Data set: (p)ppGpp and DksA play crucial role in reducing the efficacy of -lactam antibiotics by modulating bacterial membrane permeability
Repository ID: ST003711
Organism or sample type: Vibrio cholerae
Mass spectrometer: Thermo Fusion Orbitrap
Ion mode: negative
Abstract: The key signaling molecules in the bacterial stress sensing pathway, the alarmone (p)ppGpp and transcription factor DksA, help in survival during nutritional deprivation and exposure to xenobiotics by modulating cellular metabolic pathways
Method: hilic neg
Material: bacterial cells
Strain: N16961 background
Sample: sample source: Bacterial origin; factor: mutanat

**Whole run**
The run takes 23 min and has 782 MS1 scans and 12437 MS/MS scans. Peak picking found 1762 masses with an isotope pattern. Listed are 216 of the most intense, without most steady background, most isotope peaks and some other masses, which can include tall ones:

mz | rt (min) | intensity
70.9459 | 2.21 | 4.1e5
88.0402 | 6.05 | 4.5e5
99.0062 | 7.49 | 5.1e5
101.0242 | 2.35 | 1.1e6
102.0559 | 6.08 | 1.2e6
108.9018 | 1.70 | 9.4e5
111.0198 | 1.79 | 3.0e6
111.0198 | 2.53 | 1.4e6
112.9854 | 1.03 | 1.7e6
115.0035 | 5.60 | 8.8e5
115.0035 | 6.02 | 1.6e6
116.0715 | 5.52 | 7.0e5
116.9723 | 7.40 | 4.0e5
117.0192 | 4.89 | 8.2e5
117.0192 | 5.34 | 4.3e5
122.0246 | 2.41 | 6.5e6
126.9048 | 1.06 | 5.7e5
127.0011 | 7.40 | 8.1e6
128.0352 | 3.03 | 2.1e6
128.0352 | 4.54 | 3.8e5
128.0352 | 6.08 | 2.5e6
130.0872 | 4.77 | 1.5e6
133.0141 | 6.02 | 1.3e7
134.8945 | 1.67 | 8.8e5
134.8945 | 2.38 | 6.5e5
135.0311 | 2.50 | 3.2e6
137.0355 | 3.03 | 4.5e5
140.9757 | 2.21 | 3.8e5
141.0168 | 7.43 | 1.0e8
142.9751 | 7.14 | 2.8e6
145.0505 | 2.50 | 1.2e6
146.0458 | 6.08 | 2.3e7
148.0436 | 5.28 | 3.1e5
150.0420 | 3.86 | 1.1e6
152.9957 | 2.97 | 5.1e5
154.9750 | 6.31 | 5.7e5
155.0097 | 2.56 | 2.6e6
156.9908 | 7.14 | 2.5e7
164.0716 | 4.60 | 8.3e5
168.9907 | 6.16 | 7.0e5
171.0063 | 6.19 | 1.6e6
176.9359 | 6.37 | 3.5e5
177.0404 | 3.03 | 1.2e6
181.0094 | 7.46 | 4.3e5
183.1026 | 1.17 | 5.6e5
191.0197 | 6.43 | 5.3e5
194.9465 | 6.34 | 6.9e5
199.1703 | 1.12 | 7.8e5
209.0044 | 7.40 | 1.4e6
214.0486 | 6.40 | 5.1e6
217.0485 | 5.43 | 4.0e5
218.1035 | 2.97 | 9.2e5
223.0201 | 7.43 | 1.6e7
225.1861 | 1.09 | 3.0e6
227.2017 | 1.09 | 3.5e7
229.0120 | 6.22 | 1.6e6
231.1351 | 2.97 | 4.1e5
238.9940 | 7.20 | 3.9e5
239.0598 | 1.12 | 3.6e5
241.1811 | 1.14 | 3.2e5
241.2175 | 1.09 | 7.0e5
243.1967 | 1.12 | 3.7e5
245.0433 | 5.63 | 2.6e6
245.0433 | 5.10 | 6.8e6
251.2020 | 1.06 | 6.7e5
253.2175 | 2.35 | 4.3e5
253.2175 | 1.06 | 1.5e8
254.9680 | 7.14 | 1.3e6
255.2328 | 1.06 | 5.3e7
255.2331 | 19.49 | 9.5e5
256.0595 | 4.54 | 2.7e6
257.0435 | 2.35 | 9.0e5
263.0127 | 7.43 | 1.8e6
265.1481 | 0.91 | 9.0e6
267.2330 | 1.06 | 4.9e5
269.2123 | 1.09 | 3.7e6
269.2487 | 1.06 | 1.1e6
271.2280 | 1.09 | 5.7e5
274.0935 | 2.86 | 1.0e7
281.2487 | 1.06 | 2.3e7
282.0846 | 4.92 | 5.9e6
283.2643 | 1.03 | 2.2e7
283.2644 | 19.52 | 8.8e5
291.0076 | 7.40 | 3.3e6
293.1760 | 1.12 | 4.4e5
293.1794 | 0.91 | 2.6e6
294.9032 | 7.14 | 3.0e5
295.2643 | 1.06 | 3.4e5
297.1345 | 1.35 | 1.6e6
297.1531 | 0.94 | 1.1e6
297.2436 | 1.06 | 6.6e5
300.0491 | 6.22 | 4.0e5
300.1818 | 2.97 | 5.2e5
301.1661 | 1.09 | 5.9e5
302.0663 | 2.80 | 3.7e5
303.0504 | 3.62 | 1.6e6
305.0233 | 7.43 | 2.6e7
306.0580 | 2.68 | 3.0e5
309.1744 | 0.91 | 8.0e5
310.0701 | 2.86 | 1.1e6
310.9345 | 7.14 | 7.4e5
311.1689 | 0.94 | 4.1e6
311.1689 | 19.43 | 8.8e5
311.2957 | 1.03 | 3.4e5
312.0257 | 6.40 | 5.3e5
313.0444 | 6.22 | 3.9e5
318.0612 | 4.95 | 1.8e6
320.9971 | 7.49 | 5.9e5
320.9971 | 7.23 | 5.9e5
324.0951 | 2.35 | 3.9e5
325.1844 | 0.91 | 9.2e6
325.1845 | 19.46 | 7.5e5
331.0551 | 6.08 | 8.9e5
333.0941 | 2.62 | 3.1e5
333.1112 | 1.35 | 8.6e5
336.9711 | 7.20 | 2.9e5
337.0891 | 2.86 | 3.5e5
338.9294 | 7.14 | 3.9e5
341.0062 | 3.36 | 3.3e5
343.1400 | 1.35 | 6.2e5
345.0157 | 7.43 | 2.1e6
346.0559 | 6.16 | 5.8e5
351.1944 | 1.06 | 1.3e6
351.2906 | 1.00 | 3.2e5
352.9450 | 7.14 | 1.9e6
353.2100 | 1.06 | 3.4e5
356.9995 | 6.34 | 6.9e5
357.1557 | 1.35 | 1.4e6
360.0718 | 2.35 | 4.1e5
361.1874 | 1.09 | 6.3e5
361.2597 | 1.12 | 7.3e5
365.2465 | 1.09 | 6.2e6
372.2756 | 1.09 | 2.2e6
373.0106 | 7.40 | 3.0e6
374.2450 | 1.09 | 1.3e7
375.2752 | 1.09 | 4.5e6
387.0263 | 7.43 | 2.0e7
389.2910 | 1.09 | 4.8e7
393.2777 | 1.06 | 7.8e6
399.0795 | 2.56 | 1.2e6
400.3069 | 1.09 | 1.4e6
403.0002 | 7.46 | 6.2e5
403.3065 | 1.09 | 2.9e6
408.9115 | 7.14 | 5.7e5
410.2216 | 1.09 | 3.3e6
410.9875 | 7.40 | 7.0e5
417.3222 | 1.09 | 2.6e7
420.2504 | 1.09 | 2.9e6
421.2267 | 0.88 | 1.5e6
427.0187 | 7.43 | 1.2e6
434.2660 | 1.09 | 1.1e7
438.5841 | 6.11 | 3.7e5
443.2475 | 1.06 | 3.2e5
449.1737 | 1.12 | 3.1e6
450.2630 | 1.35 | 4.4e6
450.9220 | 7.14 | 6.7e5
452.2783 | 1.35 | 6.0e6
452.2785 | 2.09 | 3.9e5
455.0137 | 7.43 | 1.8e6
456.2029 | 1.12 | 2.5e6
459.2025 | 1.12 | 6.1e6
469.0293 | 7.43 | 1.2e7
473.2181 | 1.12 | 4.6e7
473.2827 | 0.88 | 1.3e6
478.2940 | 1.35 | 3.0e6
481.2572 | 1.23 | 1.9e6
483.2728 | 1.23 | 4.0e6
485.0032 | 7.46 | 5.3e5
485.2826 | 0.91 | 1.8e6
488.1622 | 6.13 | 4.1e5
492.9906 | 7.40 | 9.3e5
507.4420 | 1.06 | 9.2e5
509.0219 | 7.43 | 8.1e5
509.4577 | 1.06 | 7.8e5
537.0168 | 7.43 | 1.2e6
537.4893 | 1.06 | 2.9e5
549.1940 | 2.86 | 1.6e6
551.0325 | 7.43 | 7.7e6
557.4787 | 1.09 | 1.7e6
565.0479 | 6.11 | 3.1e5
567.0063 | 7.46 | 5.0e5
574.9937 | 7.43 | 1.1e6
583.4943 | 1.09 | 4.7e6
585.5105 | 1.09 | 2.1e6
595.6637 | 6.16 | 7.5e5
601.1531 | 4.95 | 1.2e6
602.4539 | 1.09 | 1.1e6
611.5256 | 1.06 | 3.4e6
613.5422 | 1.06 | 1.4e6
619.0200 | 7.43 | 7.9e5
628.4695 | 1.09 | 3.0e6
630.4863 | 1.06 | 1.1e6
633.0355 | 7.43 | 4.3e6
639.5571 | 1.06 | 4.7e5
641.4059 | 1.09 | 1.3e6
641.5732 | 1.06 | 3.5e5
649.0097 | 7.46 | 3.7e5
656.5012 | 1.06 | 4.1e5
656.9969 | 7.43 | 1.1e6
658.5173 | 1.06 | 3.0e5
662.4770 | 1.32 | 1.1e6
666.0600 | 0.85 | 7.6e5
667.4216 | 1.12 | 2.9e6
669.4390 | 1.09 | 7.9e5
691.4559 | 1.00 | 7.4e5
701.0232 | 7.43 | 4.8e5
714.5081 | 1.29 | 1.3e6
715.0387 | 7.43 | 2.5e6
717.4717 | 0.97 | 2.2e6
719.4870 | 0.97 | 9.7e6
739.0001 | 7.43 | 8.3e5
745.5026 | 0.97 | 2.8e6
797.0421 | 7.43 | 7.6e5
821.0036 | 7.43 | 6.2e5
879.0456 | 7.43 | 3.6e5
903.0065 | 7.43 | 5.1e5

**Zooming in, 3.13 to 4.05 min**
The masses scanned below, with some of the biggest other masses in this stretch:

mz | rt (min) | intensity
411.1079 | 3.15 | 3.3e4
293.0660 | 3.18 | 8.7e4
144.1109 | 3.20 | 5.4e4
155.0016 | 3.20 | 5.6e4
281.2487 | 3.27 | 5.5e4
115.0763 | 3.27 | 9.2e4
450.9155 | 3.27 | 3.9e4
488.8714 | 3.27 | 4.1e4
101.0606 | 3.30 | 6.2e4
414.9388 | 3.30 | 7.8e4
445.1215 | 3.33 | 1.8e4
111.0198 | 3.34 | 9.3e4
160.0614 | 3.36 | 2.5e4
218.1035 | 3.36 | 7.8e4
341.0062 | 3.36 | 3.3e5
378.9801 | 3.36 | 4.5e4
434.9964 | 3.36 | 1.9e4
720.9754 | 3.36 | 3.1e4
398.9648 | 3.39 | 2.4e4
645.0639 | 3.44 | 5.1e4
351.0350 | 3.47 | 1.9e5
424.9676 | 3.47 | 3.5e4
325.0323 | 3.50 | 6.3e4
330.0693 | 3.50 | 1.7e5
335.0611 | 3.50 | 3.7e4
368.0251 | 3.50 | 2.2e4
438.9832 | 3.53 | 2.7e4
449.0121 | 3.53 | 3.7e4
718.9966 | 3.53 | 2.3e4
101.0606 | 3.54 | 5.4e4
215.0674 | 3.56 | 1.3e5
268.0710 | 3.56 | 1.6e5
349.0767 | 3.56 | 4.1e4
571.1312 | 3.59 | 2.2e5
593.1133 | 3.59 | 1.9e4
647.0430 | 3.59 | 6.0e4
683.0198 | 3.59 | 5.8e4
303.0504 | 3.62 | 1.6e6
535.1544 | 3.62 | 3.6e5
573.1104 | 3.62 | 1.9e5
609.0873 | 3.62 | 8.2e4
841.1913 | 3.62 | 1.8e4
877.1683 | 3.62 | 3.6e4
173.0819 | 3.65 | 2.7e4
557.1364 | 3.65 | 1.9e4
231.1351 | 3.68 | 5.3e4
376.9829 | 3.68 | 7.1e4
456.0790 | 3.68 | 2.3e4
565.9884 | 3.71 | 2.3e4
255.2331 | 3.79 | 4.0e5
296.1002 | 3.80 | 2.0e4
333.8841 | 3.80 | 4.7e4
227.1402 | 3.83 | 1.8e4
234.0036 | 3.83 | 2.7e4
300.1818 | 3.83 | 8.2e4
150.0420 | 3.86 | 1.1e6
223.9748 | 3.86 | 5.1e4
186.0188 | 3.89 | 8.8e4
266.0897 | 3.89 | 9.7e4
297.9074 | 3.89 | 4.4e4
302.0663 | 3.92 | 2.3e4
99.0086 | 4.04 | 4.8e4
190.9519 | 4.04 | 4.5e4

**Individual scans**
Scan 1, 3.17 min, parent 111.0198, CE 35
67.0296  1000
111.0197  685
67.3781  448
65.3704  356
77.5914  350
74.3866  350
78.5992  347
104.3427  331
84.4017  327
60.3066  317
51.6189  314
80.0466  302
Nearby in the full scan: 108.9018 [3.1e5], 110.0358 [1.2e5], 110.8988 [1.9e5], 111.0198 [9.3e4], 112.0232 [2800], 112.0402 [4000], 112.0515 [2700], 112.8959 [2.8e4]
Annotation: Tentative composition C4H3N2O2-. This scan alone may not settle the call. Much of the strong signal is not assigned to this ion. The spectrum may be mixed.

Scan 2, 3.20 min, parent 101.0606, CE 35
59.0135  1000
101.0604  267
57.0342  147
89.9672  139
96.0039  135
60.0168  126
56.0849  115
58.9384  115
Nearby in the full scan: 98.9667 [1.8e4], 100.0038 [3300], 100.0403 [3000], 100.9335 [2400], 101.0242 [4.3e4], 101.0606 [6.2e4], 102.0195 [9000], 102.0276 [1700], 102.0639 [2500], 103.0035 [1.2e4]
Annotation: Ion formula C5H9O2-; adduct and structure open. This scan alone may not settle the call.
Peaks:
101.0604 precursor
59.0135 C2H3O2- (C3H6 lost)
57.0342 C3H5O- (C2H4O lost)

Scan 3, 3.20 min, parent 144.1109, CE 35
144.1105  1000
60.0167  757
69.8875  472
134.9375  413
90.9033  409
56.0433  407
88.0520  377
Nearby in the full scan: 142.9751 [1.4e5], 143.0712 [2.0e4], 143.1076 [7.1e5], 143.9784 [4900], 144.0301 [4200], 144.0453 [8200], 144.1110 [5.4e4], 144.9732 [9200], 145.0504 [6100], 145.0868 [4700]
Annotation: Tentative composition C8H15O2-. The selected precursor is its M+1 isotope peak.

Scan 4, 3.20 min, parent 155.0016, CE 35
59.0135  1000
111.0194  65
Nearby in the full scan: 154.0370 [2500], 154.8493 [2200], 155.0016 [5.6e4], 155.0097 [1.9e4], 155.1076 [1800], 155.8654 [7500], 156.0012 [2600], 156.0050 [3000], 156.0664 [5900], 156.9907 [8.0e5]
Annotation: Tentative composition C3H7O5S-. This spectrum alone may not be enough to confirm it.
Peaks:
59.0135 C2H3O2- (CH4O3S lost)
Chance of each structure for C3H8O5S [M-H]-:
LLQ, O=S(=O)(O)CC(O)CO: 0.45
2,2-dihydroxypropane-1-sulfonic acid, CC(O)(O)CS(=O)(=O)O: 0.03
not listed: 0.52

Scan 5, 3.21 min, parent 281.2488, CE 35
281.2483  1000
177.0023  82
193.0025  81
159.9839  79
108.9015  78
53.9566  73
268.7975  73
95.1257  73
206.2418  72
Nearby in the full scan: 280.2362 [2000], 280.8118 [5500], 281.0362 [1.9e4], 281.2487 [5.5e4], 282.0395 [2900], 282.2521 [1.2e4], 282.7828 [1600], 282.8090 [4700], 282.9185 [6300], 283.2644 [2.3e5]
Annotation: Tentative composition C18H33O2-.

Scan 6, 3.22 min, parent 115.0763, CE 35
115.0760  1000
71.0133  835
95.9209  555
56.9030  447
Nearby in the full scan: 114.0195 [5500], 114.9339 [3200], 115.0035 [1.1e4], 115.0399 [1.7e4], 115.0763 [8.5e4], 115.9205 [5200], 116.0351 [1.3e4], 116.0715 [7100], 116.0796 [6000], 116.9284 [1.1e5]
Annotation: Ion formula C6H11O2-; adduct and structure open. This scan alone may not settle the call.

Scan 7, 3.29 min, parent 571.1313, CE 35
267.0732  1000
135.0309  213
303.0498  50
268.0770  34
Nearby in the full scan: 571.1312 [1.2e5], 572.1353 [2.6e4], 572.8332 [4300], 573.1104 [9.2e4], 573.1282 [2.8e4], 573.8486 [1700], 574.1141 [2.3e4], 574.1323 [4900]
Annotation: Ion formula C20H24ClN8O10-; adduct and structure open. This ion alone may not settle the call.
Peaks:
135.0309 C5H3N4O-

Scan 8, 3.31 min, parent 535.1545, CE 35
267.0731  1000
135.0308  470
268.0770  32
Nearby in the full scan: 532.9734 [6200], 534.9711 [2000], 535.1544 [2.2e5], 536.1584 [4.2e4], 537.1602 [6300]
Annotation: Elutes with scan 7, and the two masses fit one molecule, C20H24N8O10, as [M+Cl]- there and [M-H]- here. So this ion is probably C20H23N8O10-.
Peaks:
135.0308 C5H3N4O-

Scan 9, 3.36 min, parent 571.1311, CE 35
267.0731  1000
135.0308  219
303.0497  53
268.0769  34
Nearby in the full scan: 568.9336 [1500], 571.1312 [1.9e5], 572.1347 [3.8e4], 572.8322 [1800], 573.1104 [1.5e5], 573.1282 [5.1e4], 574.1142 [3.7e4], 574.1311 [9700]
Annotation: Ion formula C20H24ClN8O10-; adduct and structure open. This ion alone may not settle the call.
Peaks:
135.0308 C5H3N4O-

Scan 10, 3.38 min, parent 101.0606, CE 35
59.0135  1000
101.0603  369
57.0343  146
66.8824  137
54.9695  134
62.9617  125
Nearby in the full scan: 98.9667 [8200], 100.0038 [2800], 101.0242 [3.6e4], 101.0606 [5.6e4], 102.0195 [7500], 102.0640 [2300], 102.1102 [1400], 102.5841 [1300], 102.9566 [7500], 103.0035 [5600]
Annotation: Ion formula C5H9O2-; adduct and structure open.
Peaks:
101.0603 precursor
59.0135 C2H3O2- (C3H6 lost)
57.0343 C3H5O- (C2H4O lost)

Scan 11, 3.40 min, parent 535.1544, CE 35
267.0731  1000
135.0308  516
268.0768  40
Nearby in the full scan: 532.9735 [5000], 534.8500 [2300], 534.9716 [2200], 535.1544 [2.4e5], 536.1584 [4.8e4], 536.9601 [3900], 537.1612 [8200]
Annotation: Appears at about the same time as scan 7, and the two masses fit one molecule, C20H24N8O10, as [M+Cl]- there and [M-H]- here. That would make the ion C20H23N8O10-.
Peaks:
135.0308 C5H3N4O-

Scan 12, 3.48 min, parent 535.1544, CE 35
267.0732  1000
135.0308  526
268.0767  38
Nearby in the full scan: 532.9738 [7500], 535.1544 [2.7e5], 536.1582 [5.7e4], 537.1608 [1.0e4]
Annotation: Comes out with scan 7, and together they fit one molecule, C20H24N8O10, as [M+Cl]- there and [M-H]- here. The ion is then C20H23N8O10-.
Peaks:
135.0308 C5H3N4O-

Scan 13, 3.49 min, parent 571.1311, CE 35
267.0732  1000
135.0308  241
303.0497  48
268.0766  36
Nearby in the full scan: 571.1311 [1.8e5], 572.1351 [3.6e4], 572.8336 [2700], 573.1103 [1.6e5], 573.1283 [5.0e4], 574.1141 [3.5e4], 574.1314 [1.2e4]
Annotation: Ion formula C20H24ClN8O10-; adduct and structure open. This ion alone may not settle the call.
Peaks:
135.0308 C5H3N4O-

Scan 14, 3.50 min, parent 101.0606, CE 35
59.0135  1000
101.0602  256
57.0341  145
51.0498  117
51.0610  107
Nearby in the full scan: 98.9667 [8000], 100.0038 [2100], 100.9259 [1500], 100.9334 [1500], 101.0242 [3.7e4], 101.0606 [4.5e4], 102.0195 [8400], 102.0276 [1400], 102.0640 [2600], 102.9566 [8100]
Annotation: Ion formula C5H9O2-; adduct and structure open.
Peaks:
101.0602 precursor
59.0135 C2H3O2- (C3H6 lost)
57.0341 C3H5O- (C2H4O lost)

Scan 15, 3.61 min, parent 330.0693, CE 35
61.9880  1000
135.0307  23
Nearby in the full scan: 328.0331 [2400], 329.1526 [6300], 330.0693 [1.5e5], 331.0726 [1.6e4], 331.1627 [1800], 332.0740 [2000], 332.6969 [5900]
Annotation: Precursor ion composition C10H12N5O8-; no structure assigned.

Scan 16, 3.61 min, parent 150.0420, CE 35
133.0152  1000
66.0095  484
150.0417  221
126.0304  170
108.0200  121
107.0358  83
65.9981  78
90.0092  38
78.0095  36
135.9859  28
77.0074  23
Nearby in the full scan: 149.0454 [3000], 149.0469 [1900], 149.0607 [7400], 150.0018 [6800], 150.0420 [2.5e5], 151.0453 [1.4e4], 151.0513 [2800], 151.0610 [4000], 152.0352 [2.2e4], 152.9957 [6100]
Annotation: C5H5N5O, seen as [M-H]-. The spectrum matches guanine, c1(N)nc2nc[nH]c2c(=O)[nH]1 (MSI level 2). Compound class: Organoheterocyclic compounds / Imidazopyrimidines.
Peaks:
150.0417 precursor
108.0200 C4H2N3O- (CH2N2 lost)
107.0358 C4H3N4- (HNCO lost)
90.0092 C4N3- (CH4N2O lost)
78.0095 C3N3- (C2H4N2O lost)

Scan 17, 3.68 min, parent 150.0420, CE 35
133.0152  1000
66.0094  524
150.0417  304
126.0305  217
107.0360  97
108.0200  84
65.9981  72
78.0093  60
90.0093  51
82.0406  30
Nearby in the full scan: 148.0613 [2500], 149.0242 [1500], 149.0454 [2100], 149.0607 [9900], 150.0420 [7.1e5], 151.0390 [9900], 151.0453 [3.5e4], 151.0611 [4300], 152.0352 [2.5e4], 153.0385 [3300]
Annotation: C5H5N5O, seen as [M-H]-. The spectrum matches guanine, Nc1nc2nc[nH]c2c(=O)[nH]1 (MSI level 2). Belongs to Organoheterocyclic compounds > Imidazopyrimidines.
Peaks:
150.0417 precursor
108.0200 C4H2N3O- (CH2N2 lost)
107.0360 C4H3N4- (HNCO lost)
90.0093 C4N3- (CH4N2O lost)
82.0406 C3H4N3- (C2N2O lost)
78.0093 C3N3- (C2H4N2O lost)

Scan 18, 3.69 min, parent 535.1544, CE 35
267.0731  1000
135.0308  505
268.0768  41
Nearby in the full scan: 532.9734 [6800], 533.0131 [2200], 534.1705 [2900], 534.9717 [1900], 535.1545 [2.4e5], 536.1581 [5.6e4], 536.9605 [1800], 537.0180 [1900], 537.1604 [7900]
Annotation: This mass peaks at the same time as that of scan 7, and together they fit one molecule, C20H24N8O10, as [M+Cl]- there and [M-H]- here. That would make the ion C20H23N8O10-.
Peaks:
135.0308 C5H3N4O-

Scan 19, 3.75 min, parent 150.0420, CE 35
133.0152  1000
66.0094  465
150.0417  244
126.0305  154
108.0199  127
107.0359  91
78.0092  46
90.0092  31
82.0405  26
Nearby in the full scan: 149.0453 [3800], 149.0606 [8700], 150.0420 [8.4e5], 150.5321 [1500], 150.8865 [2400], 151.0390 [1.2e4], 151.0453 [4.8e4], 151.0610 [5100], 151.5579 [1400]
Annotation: guanine, C5H5N5O, [M-H]-, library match (level 2). SMILES c12nc[nH]c1c(=O)[nH]c(N)n2. Belongs to Imidazopyrimidines.
Peaks:
150.0417 precursor
108.0199 C4H2N3O- (CH2N2 lost)
107.0359 C4H3N4- (HNCO lost)
90.0092 C4N3- (CH4N2O lost)
82.0405 C3H4N3- (C2N2O lost)
78.0092 C3N3- (C2H4N2O lost)

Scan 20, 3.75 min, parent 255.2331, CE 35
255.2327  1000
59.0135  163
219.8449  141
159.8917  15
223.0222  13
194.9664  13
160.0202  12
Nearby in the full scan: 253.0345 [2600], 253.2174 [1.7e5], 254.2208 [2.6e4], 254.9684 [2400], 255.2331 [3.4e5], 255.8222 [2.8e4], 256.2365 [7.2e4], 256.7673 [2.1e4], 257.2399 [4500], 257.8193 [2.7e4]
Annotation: Ion formula C16H31O2-; adduct and structure open.
Peaks:
255.2327 precursor
59.0135 C2H3O2-
Chance of each structure for C16H32O2 [M-H]-:
Tetradecyl acetate, CCCCCCCCCCCCCCOC(C)=O: 0.15
tetradecan-2-yl acetate, CCCCCCCCCCCCC(C)OC(C)=O: 0.05
tetradecan-6-yl acetate, CCCCCCCCC(CCCCC)OC(C)=O: 0.04
tetradecan-7-yl acetate, CCCCCCCC(CCCCCC)OC(C)=O: 0.04
not listed: 0.72

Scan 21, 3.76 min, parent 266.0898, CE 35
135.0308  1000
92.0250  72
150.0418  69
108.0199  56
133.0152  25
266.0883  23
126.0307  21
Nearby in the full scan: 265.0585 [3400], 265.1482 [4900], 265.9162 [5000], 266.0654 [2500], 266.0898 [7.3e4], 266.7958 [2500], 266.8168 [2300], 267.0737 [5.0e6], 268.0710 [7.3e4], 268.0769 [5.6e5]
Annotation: Ion C10H12N5O4-, likely [M-H]- of C10H13N5O4; structure open. Class: Purine nucleosides.
Peaks:
266.0883 precursor
150.0418 C5H4N5O-
135.0308 C5H3N4O-
108.0199 C4H2N3O-
92.0250 C4H2N3-
Chance of each structure for C10H13N5O4 [M-H]-:
2'-Deoxyguanosine, N=c1nc(O)c2ncn(C3CC(O)C(CO)O3)c2[nH]1: 0.08
NC1C(O)C(CO)OC1n1cnc2c(=O)[nH]cnc21: 0.05
Nc1nc2c(ncn2CC2(CO)OC2CO)c(=O)[nH]1: 0.04
not listed: 0.83

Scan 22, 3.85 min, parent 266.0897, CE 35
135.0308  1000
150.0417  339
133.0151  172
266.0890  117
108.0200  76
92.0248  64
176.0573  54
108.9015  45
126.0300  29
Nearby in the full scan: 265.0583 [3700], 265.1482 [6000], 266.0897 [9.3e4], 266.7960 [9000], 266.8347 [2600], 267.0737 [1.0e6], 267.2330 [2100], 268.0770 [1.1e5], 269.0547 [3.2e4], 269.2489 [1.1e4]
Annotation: Ion C10H12N5O4-, likely [M-H]- of C10H13N5O4; structure open. Class: Purine nucleosides.
Peaks:
266.0890 precursor
176.0573 C7H6N5O- (C3H6O3 lost)
150.0417 C5H4N5O-
135.0308 C5H3N4O-
108.0200 C4H2N3O-
92.0248 C4H2N3-
Chance of each structure for C10H13N5O4 [M-H]-:
2'-Deoxyguanosine, N=c1nc(O)c2ncn(C3CC(O)C(CO)O3)c2[nH]1: 0.08
NC1C(O)C(CO)OC1n1cnc2c(=O)[nH]cnc21: 0.05
Nc1nc2c(ncn2CC2(CO)OC2CO)c(=O)[nH]1: 0.04
not listed: 0.83

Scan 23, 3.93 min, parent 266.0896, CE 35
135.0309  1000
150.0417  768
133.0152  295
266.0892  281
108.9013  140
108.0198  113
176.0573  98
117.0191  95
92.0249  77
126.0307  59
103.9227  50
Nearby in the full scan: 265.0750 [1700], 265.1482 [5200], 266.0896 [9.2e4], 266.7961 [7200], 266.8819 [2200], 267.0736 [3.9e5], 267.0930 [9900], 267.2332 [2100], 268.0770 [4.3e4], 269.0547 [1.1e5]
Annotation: Ion C10H12N5O4-, likely [M-H]- of C10H13N5O4; structure open. Class: Purine nucleosides.
Peaks:
266.0892 precursor
176.0573 C7H6N5O- (C3H6O3 lost)
150.0417 C5H4N5O-
135.0309 C5H3N4O-
126.0307 C4H4N3O2-
117.0191 C4H5O4-
108.0198 C4H2N3O-
92.0249 C4H2N3-
Chance of each structure for C10H13N5O4 [M-H]-:
2'-Deoxyguanosine, N=c1nc(O)c2ncn(C3CC(O)C(CO)O3)c2[nH]1: 0.08
NC1C(O)C(CO)OC1n1cnc2c(=O)[nH]cnc21: 0.05
Nc1nc2c(ncn2CC2(CO)OC2CO)c(=O)[nH]1: 0.04
not listed: 0.83

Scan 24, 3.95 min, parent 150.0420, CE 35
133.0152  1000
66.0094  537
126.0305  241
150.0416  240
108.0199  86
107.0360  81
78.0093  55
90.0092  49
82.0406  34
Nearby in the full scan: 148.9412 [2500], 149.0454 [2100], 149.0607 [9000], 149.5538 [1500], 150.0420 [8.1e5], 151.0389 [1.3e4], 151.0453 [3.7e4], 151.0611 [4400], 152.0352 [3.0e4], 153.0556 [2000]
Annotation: Neutral formula C5H5N5O ([M-H]-); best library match guanine, SMILES Nc1nc2nc[nH]c2c(=O)[nH]1. Compound class: Imidazopyrimidines.
Peaks:
150.0416 precursor
108.0199 C4H2N3O- (CH2N2 lost)
107.0360 C4H3N4- (HNCO lost)
90.0092 C4N3- (CH4N2O lost)
82.0406 C3H4N3- (C2N2O lost)
78.0093 C3N3- (C2H4N2O lost)

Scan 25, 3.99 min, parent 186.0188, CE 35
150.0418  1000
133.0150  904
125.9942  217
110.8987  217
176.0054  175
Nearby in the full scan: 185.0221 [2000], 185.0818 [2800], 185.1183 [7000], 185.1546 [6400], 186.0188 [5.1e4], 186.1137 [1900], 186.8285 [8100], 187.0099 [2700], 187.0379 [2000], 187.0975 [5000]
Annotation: This mass peaks at the same time as that of scan 16, and together they fit one molecule, C5H5N5O, as [M-H]- there and [M+Cl]- here. So this ion is probably C5H5ClN5O-.
Peaks:
150.0418 C5H4N5O- (HCl lost)
Chance of each structure for C5H5N5O [M+Cl]-:
guanine, Nc1nc(O)c2[nH]cnc2n1: 0.35
not listed: 0.65

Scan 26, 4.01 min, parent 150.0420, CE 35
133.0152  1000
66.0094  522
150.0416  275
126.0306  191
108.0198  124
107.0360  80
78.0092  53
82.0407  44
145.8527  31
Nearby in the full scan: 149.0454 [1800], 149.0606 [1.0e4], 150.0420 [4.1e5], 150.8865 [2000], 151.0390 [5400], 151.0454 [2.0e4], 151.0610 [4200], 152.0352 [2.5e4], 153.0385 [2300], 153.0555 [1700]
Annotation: C5H5N5O, seen as [M-H]-. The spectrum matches guanine, Nc1nc2nc[nH]c2c(=O)[nH]1 (MSI level 2). Compound class: Organoheterocyclic compounds > Imidazopyrimidines.
Peaks:
150.0416 precursor
108.0198 C4H2N3O- (CH2N2 lost)
107.0360 C4H3N4- (HNCO lost)
82.0407 C3H4N3- (C2N2O lost)
78.0092 C3N3- (C2H4N2O lost)

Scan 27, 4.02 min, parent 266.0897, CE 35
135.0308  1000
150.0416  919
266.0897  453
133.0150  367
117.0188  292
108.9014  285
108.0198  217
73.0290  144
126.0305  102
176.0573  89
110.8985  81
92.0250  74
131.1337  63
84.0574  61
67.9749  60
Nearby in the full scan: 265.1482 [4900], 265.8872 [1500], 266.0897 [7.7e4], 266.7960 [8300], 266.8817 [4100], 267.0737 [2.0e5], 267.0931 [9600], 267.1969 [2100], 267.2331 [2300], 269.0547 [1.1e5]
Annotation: Ion C10H12N5O4-, likely [M-H]- of C10H13N5O4; structure open. Class: Purine nucleosides.
Peaks:
266.0897 precursor
176.0573 C7H6N5O- (C3H6O3 lost)
150.0416 C5H4N5O-
135.0308 C5H3N4O-
126.0305 C4H4N3O2-
117.0188 C4H5O4-
108.0198 C4H2N3O-
92.0250 C4H2N3-
73.0290 C3H5O2-
Chance of each structure for C10H13N5O4 [M-H]-:
2'-Deoxyguanosine, N=c1nc(O)c2ncn(C3CC(O)C(CO)O3)c2[nH]1: 0.08
NC1C(O)C(CO)OC1n1cnc2c(=O)[nH]cnc21: 0.05
Nc1nc2c(ncn2CC2(CO)OC2CO)c(=O)[nH]1: 0.04
not listed: 0.83

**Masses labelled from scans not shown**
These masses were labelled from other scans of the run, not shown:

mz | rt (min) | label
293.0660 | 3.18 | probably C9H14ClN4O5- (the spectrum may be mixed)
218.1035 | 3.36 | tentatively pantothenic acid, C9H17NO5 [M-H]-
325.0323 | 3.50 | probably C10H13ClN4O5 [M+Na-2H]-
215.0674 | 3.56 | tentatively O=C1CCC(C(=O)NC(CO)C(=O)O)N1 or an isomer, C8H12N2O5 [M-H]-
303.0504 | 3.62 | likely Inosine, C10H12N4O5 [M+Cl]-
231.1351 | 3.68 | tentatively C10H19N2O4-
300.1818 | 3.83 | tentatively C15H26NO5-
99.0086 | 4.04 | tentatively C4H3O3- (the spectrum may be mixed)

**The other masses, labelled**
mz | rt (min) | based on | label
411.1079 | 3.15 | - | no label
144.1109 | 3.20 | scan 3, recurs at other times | perhaps an isotope peak of C8H15O2- (perhaps background, or a peak's tail)
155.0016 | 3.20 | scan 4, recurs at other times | tentatively C3H7O5S- (perhaps background, or a peak's tail)
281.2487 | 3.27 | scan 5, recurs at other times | tentatively C18H33O2- (perhaps background, or a peak's tail)
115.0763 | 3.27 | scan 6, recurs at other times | probably C6H11O2- (perhaps background, or a peak's tail)
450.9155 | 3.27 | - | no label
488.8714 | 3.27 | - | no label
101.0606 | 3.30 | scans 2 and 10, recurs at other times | probably C5H9O2- (perhaps background, or a peak's tail)
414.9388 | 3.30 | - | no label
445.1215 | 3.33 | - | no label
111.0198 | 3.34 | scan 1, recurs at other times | tentatively C4H3N2O2- (the spectrum may be mixed) (perhaps background, or a peak's tail)
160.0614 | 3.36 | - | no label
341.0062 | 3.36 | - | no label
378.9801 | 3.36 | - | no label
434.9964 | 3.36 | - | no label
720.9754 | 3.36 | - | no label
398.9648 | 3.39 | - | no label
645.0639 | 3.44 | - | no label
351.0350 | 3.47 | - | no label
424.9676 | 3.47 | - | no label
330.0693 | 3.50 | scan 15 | C10H12N5O8-
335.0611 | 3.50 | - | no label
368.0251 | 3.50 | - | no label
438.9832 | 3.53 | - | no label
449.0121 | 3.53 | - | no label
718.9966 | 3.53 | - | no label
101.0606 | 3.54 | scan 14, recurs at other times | C5H9O2- (perhaps background, or a peak's tail)
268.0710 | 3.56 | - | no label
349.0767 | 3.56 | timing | probably [M-H+CH3COONa]- of the molecule that gives 303.0504 (likely Inosine)
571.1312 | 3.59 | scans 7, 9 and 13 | probably C20H24ClN8O10-
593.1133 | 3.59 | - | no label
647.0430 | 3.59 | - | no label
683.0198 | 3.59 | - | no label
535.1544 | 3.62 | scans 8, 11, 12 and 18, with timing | probably [2M-H]- of the molecule that gives 303.0504 (likely Inosine)
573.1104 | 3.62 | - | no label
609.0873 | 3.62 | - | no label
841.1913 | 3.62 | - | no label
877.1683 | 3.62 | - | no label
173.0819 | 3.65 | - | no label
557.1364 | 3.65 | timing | probably [2M+Na-2H]- of the molecule that gives 303.0504 (likely Inosine)
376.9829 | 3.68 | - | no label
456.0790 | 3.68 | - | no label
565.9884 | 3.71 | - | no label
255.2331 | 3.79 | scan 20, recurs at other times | C16H31O2- (perhaps background, or a peak's tail)
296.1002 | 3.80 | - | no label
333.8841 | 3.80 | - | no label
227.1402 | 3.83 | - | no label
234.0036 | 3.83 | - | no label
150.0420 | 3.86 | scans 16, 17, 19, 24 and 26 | putatively guanine, C5H5N5O [M-H]-
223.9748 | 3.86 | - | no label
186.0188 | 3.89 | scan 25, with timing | probably [M+Cl]- of the molecule that gives 150.0420 (putatively guanine)
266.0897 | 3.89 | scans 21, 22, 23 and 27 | probably C10H13N5O4 [M-H]-
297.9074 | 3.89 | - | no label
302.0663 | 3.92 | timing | probably [M+Cl]- of the molecule that gives 266.0897 (C10H13N5O4)
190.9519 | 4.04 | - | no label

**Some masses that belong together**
- At 3.62 min, 4 masses probably come from one molecule, likely Inosine (C10H12N4O5): 303.0504 [M+Cl]-, 349.0767 [M-H+CH3COONa]-, 535.1544 [2M-H]- and 557.1364 [2M+Na-2H]-.
- At 3.86 min, 2 masses probably come from one molecule, putatively guanine (C5H5N5O): 150.0420 [M-H]- and 186.0188 [M+Cl]-.
- At 3.89 min, 2 masses probably come from one molecule, C10H13N5O4: 266.0897 [M-H]- and 302.0663 [M+Cl]-.